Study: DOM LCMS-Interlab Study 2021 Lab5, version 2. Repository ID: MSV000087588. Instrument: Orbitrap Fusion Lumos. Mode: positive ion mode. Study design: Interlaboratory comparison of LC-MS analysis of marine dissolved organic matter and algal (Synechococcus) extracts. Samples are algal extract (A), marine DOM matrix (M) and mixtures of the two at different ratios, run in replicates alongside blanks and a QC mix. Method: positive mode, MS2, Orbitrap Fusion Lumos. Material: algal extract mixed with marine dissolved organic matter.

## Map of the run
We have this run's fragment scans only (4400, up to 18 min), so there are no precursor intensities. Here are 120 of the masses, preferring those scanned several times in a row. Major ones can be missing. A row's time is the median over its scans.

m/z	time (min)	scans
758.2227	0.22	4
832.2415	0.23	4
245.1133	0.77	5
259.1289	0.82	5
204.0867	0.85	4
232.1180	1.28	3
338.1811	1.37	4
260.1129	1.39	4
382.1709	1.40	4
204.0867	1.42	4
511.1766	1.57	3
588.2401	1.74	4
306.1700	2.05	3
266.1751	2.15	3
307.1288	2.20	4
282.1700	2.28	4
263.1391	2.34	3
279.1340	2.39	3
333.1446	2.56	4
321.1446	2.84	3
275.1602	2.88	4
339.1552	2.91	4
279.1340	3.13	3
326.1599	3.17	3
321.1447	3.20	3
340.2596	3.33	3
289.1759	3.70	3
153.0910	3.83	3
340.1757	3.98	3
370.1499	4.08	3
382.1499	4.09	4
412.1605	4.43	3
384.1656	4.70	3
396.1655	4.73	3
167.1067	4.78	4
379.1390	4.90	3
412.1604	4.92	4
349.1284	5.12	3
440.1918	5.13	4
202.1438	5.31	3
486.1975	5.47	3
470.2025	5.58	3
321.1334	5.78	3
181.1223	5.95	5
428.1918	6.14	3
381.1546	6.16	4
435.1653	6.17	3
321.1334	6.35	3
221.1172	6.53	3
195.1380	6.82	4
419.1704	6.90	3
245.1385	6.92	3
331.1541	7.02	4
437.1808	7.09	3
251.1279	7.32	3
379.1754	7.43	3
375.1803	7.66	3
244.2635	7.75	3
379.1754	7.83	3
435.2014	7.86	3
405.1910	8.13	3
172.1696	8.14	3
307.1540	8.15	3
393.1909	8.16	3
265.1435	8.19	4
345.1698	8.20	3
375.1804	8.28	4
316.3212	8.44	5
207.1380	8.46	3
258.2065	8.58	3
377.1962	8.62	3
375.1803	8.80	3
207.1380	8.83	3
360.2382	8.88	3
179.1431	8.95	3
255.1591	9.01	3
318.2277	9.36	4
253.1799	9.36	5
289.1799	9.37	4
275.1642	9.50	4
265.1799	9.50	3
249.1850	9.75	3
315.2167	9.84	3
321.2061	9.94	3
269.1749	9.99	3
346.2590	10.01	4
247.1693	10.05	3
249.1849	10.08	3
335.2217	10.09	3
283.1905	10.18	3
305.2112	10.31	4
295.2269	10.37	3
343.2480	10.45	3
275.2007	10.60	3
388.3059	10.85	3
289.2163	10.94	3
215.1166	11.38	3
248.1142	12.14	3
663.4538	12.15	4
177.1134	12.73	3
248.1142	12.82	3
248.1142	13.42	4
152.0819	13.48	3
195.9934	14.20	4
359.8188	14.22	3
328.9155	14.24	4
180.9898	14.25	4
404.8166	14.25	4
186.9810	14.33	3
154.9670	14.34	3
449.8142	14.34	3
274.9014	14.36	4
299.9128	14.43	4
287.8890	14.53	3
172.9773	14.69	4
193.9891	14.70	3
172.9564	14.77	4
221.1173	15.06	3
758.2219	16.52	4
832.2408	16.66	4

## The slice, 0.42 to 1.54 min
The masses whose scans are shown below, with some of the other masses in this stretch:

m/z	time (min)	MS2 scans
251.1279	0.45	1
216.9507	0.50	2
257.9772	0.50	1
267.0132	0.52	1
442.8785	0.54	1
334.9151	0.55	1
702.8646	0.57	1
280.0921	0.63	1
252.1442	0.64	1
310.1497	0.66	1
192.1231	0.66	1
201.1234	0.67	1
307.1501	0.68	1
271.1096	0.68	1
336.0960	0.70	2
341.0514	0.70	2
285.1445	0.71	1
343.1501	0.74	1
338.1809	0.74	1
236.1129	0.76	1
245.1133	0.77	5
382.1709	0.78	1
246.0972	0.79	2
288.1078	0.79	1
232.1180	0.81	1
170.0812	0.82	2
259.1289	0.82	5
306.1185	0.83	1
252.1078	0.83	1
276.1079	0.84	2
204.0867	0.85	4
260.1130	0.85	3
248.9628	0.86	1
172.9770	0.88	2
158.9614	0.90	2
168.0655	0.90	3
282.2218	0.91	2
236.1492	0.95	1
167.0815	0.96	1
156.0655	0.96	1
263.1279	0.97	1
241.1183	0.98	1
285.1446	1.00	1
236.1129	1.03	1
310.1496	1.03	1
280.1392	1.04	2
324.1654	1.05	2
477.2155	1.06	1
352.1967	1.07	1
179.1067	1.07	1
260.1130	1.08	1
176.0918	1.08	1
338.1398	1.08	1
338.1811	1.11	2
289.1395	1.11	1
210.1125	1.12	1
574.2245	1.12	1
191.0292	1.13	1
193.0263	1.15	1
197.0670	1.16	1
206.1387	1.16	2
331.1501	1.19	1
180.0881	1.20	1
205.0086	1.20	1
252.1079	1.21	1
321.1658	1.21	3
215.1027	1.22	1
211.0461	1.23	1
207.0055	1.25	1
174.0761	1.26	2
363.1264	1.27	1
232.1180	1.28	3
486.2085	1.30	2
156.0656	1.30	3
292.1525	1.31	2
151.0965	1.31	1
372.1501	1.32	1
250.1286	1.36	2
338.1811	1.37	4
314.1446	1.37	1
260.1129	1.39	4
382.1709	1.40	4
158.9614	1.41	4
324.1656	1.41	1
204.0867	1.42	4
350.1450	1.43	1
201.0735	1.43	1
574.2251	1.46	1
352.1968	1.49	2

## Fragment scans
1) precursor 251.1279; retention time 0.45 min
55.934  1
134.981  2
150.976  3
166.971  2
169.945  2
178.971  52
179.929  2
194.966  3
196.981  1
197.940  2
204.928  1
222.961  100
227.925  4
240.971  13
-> Tentative composition C14H19O4+. Another ion of the same compound would help confirm this. Some main peaks are unassigned, so the spectrum may be mixed.

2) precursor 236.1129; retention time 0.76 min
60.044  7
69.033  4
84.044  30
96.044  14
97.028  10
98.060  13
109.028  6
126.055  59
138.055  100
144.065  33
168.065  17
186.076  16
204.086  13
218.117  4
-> [M+H]+ of C9H17NO6; probably Methyl 2-acetamido-2-deoxy-glucopyranoside, COC1OC(CO)C(O)C(O)C1NC(C)=O or a near isomer. Class: Organooxygen compounds.
Peak assignments: 204.086: C8H14NO5+ loss of CH4O | 186.076: C8H12NO4+ | 168.065: C8H10NO3+ | 144.065: C6H10NO3+ loss of C3H8O3 | 138.055: C7H8NO2+ | 126.055: C6H8NO2+ | 109.028: C6H5O2+ | 98.060: C5H8NO+ loss of C4H10O5 | 97.028: C5H5O2+ | 96.044: C5H6NO+ | 84.044: C4H6NO+ loss of C5H12O5 | 69.033: C4H5O+ loss of C5H13NO5 | 60.044: C2H6NO+ loss of C7H12O5

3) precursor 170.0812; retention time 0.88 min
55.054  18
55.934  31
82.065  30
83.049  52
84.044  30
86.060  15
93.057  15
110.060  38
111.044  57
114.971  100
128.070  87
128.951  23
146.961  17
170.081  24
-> Composition C8H12NO3+; not identified further.
Peak assignments: 170.081: precursor | 128.070: C6H10NO2+ loss of C2H2O | 111.044: C6H7O2+ loss of C2H5NO | 110.060: C6H8NO+ loss of C2H4O2 | 93.057: C6H7N+• | 86.060: C4H8NO+ loss of C4H4O2 | 84.044: C4H6NO+ loss of C4H6O2 | 83.049: C5H7O+ loss of C3H5NO2 | 82.065: C5H8N+ loss of C3H4O3 | 55.054: C4H7+ loss of C4H5NO3

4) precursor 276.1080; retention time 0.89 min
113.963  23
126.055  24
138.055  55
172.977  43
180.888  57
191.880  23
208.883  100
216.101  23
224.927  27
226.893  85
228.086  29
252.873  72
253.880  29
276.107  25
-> Composition C11H18NO7+; not identified further. A better scan would help confirm this.

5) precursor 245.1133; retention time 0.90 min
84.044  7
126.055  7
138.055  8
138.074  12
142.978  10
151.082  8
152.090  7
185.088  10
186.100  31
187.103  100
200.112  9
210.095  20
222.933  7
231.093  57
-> Composition C10H17N2O5+; not identified further. A better scan would help confirm this. Some main peaks are unassigned, so the spectrum may be mixed.

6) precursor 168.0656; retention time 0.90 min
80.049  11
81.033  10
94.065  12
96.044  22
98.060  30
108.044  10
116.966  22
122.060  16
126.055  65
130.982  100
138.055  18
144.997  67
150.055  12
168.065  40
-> Composition C8H10NO3+; not identified further. Possibly formed in the source.

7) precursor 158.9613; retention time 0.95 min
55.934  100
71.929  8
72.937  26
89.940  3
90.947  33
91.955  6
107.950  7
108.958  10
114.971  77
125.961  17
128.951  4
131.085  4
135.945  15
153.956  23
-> Likely salt cluster ion.

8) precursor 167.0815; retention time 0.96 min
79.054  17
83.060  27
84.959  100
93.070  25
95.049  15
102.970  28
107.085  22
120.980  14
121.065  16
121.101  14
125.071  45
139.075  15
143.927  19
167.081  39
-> Tentative composition C8H11N2O2+. This spectrum alone may not be enough to confirm it.

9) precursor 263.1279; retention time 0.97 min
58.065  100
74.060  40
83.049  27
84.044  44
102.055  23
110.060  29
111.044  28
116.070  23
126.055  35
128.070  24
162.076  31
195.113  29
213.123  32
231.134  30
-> Low-mass fragments fit 128.070 C6H10NO2+, 126.055 C6H8NO2+, 116.070 C5H10NO2+, 111.044 C6H7O2+, 110.060 C6H8NO+, 102.055 C4H8NO2+, 84.044 C4H6NO+, 83.049 C5H7O+, 74.060 C3H8NO+, 58.065 C3H8N+. Possible markers: 84.044 (glutamate or glutamine fragment). Formula: undetermined. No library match.

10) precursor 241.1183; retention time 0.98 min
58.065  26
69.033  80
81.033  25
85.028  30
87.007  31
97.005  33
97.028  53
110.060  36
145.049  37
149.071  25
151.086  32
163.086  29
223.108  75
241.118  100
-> Precursor loses H2O to 223.108. Tentative formulas, best first: C11H17N2O4+, score 0.97. Top candidate: [M+H]+ of C11H16N2O4. If C11H17N2O4+: assigned ions: 223.108 C11H15N2O3+, 163.086 C9H11N2O+, 151.086 C8H11N2O+, 149.071 C8H9N2O+, 145.049 C6H9O4+, 110.060 C6H8NO+, 97.028 C5H5O2+, 87.007 C3H3O3+, 85.028 C4H5O2+, 81.033 C5H5O+, 69.033 C4H5O+, 58.065 C3H8N+. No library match.

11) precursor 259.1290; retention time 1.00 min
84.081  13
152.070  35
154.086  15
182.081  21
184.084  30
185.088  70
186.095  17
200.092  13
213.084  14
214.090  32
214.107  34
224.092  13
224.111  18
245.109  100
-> Tentative composition C11H19N2O5+. Some main peaks are unassigned, so the spectrum may be mixed.

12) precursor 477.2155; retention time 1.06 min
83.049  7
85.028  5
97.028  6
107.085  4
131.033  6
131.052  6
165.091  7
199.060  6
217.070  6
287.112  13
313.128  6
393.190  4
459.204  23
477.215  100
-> Precursor loses H2O to 459.204. Low-mass fragments fit 165.091 C10H13O2+, 131.033 C5H7O4+, 107.085 C8H11+, 97.028 C5H5O2+, 85.028 C4H5O2+, 83.049 C5H7O+. Tentative formulas, best first: C22H37O9S+, score 0.25; C22H39O7P2+, score 0.21. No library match.

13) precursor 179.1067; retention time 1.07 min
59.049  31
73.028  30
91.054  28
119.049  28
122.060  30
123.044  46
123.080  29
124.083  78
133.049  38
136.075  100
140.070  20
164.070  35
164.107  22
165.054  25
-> Likely formula C11H14O2 ([M+H]+, ion C11H15O2+). Some main peaks are unassigned, so the spectrum may be mixed.

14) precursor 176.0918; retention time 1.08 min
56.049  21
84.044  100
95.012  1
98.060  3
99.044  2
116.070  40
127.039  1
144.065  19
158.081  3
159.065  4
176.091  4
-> [M+H]+ of C7H13NO4; best candidate, uncertain: dimethyl 2-aminopentanedioate, COC(=O)CCC(N)C(=O)OC.
Peak assignments: 176.091: precursor | 159.065: C7H11O4+ loss of NH3 | 144.065: C6H10NO3+ loss of CH4O | 116.070: C5H10NO2+ loss of C2H4O2 | 84.044: C4H6NO+ loss of C3H8O3 | 56.049: C3H6N+ loss of C4H8O4
Candidates for C7H13NO4 [M+H]+, with the chance of each: dimethyl 2-aminopentanedioate, COC(=O)CCC(N)C(=O)OC: 0.70 | something else: 0.30

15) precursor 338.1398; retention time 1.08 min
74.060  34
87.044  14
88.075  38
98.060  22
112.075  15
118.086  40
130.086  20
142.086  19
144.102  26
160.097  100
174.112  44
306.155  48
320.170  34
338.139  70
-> Low-mass fragments fit 174.112 C8H16NO3+, 160.097 C7H14NO3+, 142.086 C7H12NO2+, 130.086 C6H12NO2+, 118.086 C5H12NO2+, 112.075 C6H10NO+, 98.060 C5H8NO+, 88.075 C4H10NO+, 87.044 C4H7O2+, 74.060 C3H8NO+. Formula: undetermined. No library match.

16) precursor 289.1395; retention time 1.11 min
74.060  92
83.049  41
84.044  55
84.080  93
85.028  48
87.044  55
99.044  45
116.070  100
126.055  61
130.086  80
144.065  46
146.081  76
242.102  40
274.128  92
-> Tentative composition C12H21N2O6+.
Peak assignments: 242.102: C11H16NO5+ loss of CH5NO | 146.081: C6H12NO3+ loss of C6H9NO3 | 144.065: C6H10NO3+ loss of C6H11NO3 | 130.086: C6H12NO2+ loss of C6H9NO4 | 126.055: C6H8NO2+ loss of C6H13NO4 | 116.070: C5H10NO2+ loss of C7H11NO4 | 99.044: C5H7O2+ loss of C7H14N2O4 | 87.044: C4H7O2+ | 85.028: C4H5O2+ | 84.080: C5H10N+ | 84.044: C4H6NO+ | 83.049: C5H7O+ | 74.060: C3H8NO+

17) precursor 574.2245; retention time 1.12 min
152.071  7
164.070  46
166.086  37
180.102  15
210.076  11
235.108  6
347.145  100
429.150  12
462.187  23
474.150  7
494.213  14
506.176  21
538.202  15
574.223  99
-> Precursor loses 2 H2O to 538.202. Low-mass fragments fit 166.086 C9H12NO2+, 152.071 C8H10NO2+. Tentative formulas, best first: C24H36N3O13+, score 0.44. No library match.

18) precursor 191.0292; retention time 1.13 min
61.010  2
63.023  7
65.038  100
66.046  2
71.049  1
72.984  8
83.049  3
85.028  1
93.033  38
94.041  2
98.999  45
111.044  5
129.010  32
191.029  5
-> Low-mass fragments fit 93.033 C6H5O+. Tentative formulas, best first: C7H12O2PS+, score 0.15; C8H12ClOS+, score 0.10. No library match.

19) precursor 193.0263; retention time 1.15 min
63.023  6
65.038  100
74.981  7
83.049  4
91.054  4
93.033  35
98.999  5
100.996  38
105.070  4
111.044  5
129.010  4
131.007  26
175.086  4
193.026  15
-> Low-mass fragments fit 111.044 C6H7O2+, 65.038 C5H5+, 63.023 C5H3+. Formula: undetermined. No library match.

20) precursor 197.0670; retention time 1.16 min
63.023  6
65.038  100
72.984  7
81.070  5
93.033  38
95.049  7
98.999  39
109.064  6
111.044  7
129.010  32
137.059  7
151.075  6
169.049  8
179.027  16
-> Low-mass fragments fit 169.049 C8H9O4+, 151.075 C9H11O2+, 137.059 C8H9O2+, 95.049 C6H7O+, 93.033 C6H5O+, 81.070 C6H9+, 65.038 C5H5+, 63.023 C5H3+. Formula: undetermined. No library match.

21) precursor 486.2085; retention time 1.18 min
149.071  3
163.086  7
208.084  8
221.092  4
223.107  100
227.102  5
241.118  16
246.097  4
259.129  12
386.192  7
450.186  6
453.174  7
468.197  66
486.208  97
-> Tentative composition C21H32N3O10+.
Peak assignments: 486.208: precursor | 468.197: C21H30N3O9+ loss of H2O | 450.186: C21H28N3O8+ loss of 2 H2O | 386.192: C17H28N3O7+ loss of C4H4O3 | 259.129: C11H19N2O5+ | 241.118: C11H17N2O4+ | 227.102: C10H15N2O4+ | 223.107: C11H15N2O3+ | 221.092: C11H13N2O3+ | 163.086: C9H11N2O+

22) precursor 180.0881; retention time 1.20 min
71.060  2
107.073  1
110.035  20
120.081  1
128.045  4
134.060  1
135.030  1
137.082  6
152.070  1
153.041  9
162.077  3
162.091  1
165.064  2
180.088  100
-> [M+H]+ of C7H9N5O; best candidate, uncertain: CN(C)c1nc2nc[nH]c2c(=O)[nH]1. Class: Imidazopyrimidines.
Peak assignments: 180.088: precursor | 162.077: C7H8N5+ loss of H2O | 137.082: C6H9N4+ loss of HNCO | 135.030: C5H3N4O+ loss of C2H7N | 110.035: C4H4N3O+ loss of C3H6N2 | 71.060: C3H7N2+ loss of C4H3N3O
Candidates for C7H9N5O [M+H]+, with the chance of each: CN(C)c1nc2nc[nH]c2c(=O)[nH]1: 0.50 | something else: 0.50

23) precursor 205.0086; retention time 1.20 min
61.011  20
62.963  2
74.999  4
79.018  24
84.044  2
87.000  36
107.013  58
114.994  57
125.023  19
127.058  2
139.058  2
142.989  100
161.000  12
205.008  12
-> Probably not a sample metabolite as such: calcium adduct ion, CaC5H11NO3S+.

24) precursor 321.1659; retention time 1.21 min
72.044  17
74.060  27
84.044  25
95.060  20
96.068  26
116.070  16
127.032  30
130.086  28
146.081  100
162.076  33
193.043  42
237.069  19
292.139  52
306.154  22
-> Tentative composition C13H25N2O7+.
Peak assignments: 292.139: C12H22NO7+ loss of CH3N | 162.076: C6H12NO4+ loss of C7H13NO3 | 146.081: C6H12NO3+ loss of C7H13NO4 | 130.086: C6H12NO2+ loss of C7H13NO5 | 116.070: C5H10NO2+ | 95.060: C5H7N2+ | 84.044: C4H6NO+ | 74.060: C3H8NO+ | 72.044: C3H6NO+

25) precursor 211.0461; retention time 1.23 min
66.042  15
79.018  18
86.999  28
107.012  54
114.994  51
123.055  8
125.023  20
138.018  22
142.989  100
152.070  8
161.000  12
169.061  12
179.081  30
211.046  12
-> Low-mass fragments fit 123.055 C6H7N2O+, 79.018 C5H3O+. Formula: undetermined. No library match.

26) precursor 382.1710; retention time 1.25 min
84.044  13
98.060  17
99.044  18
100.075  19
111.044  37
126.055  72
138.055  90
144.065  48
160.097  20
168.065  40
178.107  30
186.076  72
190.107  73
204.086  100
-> [M+H]+ of C15H27NO10; a weak lead is alpha-Fucp-(1->3)-GlcpNAcOMe, COC1OC(CO)C(O)C(OC2OC(C)C(O)C(O)C2O)C1NC(C)=O or something close to it.
Peak assignments: 204.086: C8H14NO5+ loss of C7H14O5 | 190.107: C8H16NO4+ loss of C7H12O6 | 186.076: C8H12NO4+ loss of C7H16O6 | 178.107: C7H16NO4+ | 168.065: C8H10NO3+ | 160.097: C7H14NO3+ | 144.065: C6H10NO3+ | 138.055: C7H8NO2+ | 126.055: C6H8NO2+ | 111.044: C6H7O2+ | 100.075: C5H10NO+ | 99.044: C5H7O2+ | 98.060: C5H8NO+ | 84.044: C4H6NO+

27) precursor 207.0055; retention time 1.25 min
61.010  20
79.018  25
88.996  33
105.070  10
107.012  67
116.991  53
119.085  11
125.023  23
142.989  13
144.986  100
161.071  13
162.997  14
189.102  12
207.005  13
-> Tentative composition C8H8KO4+. Another ion of the same compound would help confirm this.

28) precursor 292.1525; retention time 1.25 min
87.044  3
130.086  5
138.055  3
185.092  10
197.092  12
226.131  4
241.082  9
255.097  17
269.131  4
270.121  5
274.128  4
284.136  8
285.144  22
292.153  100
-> Low-mass fragments fit 138.055 C7H8NO2+, 130.086 C6H12NO2+, 87.044 C4H7O2+. Formula: undetermined. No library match.

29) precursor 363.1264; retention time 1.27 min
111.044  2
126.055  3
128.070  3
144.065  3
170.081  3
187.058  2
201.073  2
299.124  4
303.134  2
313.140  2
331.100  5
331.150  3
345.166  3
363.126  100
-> Precursor loses CH4O to 331.100, C6H10O5 to 201.073. Low-mass fragments fit 170.081 C8H12NO3+, 144.065 C6H10NO3+, 128.070 C6H10NO2+, 126.055 C6H8NO2+, 111.044 C6H7O2+. Formula: undetermined. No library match.

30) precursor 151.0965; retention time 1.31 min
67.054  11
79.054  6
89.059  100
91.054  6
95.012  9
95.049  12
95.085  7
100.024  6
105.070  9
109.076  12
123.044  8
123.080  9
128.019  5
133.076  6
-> Likely Triethylene glycol, OCCOCCOCCO (C6H14O4, [M+H]+). Class: Organooxygen compounds.
Peak assignments: 89.059: C4H9O2+ (*CCOCCO) | 79.054: C6H7+ | 67.054: C5H7+
Candidates for C6H14O4 [M+H]+, with the chance of each: Triethylene glycol, OCCOCCOCCO: 0.77 | something else: 0.23

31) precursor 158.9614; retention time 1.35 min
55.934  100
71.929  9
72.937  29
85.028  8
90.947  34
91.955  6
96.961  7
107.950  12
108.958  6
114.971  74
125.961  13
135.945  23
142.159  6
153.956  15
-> Likely salt cluster ion.

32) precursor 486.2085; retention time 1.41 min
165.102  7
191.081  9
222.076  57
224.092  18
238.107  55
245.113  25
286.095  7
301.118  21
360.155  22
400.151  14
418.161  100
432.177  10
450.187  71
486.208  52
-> Precursor loses 2 H2O to 450.187. Low-mass fragments fit 165.102 C9H13N2O+. Tentative formulas, best first: C21H32N3O10+, score 0.34. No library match.

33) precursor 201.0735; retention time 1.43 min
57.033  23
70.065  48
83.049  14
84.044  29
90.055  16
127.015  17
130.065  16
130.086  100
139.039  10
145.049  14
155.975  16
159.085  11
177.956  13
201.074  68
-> Low-mass fragments fit 145.049 C6H9O4+, 90.055 C3H8NO2+, 84.044 C4H6NO+, 70.065 C4H8N+, 57.033 C3H5O+. Possible markers: 84.044 (glutamate or glutamine fragment), 70.065 (proline immonium). Formula: undetermined. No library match.

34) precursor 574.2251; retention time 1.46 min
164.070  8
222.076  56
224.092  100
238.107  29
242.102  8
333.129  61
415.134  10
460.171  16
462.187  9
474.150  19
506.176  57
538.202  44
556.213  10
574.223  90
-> Precursor loses H2O to 556.213, 2 H2O to 538.202. Tentative formulas, best first: C24H36N3O13+, score 0.14. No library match.

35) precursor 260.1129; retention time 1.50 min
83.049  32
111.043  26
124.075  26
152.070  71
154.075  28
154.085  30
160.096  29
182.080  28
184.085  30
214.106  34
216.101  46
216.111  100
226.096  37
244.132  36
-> Tentative composition C11H18NO6+.
Peak assignments: 214.106: C10H16NO4+ loss of CH2O2 | 182.080: C9H12NO3+ loss of C2H6O3 | 160.096: C7H14NO3+ loss of C4H4O3 | 154.085: C8H12NO2+ loss of C3H6O4 | 152.070: C8H10NO2+ loss of C3H8O4 | 124.075: C7H10NO+ loss of C4H8O5 | 111.043: C6H7O2+ loss of C5H11NO4 | 83.049: C5H7O+ loss of C6H11NO5

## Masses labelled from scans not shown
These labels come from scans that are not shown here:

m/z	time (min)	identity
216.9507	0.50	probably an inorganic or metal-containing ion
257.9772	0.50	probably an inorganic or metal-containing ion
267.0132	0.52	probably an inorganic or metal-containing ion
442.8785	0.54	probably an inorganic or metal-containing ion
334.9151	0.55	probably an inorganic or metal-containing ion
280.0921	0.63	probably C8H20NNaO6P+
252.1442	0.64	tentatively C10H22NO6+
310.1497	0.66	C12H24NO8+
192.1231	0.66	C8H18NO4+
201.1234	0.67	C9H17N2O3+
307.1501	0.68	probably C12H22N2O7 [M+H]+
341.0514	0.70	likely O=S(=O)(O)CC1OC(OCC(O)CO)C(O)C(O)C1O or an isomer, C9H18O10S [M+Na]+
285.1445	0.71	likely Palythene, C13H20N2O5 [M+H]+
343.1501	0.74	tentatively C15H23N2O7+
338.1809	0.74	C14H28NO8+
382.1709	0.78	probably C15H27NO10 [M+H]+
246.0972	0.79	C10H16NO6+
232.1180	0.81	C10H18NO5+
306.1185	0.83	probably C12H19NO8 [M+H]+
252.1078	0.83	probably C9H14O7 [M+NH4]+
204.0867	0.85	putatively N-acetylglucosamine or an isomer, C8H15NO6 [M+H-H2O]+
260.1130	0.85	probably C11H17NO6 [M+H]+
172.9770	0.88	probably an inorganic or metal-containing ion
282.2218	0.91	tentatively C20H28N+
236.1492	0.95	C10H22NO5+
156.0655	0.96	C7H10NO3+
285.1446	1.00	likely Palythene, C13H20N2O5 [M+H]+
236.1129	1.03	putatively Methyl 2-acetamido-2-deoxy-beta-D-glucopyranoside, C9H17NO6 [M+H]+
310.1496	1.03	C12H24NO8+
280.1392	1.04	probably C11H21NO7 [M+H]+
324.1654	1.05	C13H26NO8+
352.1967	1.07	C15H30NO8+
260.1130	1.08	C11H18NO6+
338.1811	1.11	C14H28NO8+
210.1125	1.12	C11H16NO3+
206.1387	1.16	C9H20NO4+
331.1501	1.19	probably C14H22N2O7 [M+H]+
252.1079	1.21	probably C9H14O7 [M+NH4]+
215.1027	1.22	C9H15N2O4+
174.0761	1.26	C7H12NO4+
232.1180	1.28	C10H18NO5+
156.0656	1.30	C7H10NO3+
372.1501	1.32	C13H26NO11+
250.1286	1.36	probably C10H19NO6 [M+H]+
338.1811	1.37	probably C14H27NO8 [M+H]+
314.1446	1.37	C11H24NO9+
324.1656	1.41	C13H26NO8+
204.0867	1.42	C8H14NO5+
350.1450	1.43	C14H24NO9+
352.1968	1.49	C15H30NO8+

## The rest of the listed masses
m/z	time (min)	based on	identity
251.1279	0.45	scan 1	tentatively C14H19O4+ (the spectrum may be mixed)
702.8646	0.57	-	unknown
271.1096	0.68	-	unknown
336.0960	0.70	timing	probably [M+NH4]+ of the molecule that gives 341.0514 (likely O=S(=O)(O)CC1OC(OCC(O)CO)C(O)C(O)C1O or an isomer)
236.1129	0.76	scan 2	likely Methyl 2-acetamido-2-deoxy-glucopyranoside or an isomer, C9H17NO6 [M+H]+
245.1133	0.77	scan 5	probably C10H17N2O5+ (the spectrum may be mixed)
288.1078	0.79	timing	probably [M+H-H2O]+ of the molecule that gives 306.1185 (C12H19NO8)
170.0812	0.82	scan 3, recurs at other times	C8H12NO3+ (perhaps background, or a peak's tail)
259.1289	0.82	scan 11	tentatively C11H19N2O5+ (the spectrum may be mixed)
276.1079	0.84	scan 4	probably C11H18NO7+
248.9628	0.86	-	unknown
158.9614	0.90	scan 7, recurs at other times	probably a salt cluster ion (perhaps background, or a peak's tail)
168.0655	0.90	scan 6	probably C8H10NO3+
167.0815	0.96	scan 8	tentatively C8H11N2O2+
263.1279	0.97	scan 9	unknown
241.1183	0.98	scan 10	unknown
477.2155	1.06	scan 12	unknown
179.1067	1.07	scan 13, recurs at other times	probably C11H14O2 [M+H]+ (the spectrum may be mixed) (perhaps background, or a peak's tail)
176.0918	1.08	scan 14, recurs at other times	tentatively dimethyl 2-aminopentanedioate, C7H13NO4 [M+H]+ (perhaps background, or a peak's tail)
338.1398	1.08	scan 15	unknown
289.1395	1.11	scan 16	tentatively C12H21N2O6+
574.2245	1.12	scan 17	unknown
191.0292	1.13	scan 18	unknown
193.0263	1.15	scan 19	unknown
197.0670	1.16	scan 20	unknown
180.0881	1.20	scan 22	tentatively CN(C)c1nc2nc[nH]c2c(=O)[nH]1, C7H9N5O [M+H]+
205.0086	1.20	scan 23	probably a calcium adduct ion
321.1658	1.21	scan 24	tentatively C13H25N2O7+
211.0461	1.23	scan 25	unknown
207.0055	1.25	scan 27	tentatively C8H8KO4+
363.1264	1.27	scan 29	unknown
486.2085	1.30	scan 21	tentatively C21H32N3O10+
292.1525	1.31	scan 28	unknown
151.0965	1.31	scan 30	likely Triethylene glycol, C6H14O4 [M+H]+, usually a lab contaminant
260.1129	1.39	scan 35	tentatively C11H18NO6+
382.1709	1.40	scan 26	tentatively alpha-Fucp-(1->3)-GlcpNAcOMe or an isomer, C15H27NO10 [M+H]+
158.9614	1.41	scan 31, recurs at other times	probably a salt cluster ion (perhaps background, or a peak's tail)
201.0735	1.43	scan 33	unknown
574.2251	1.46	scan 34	unknown

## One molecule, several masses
- At 0.70 min, 2 masses probably come from one molecule, likely O=S(=O)(O)CC1OC(OCC(O)CO)C(O)C(O)C1O or an isomer (C9H18O10S): 341.0514 [M+Na]+ and 336.0960 [M+NH4]+.
- At 0.83 min, 2 masses probably come from one molecule, C12H19NO8: 306.1185 [M+H]+ and 288.1078 [M+H-H2O]+.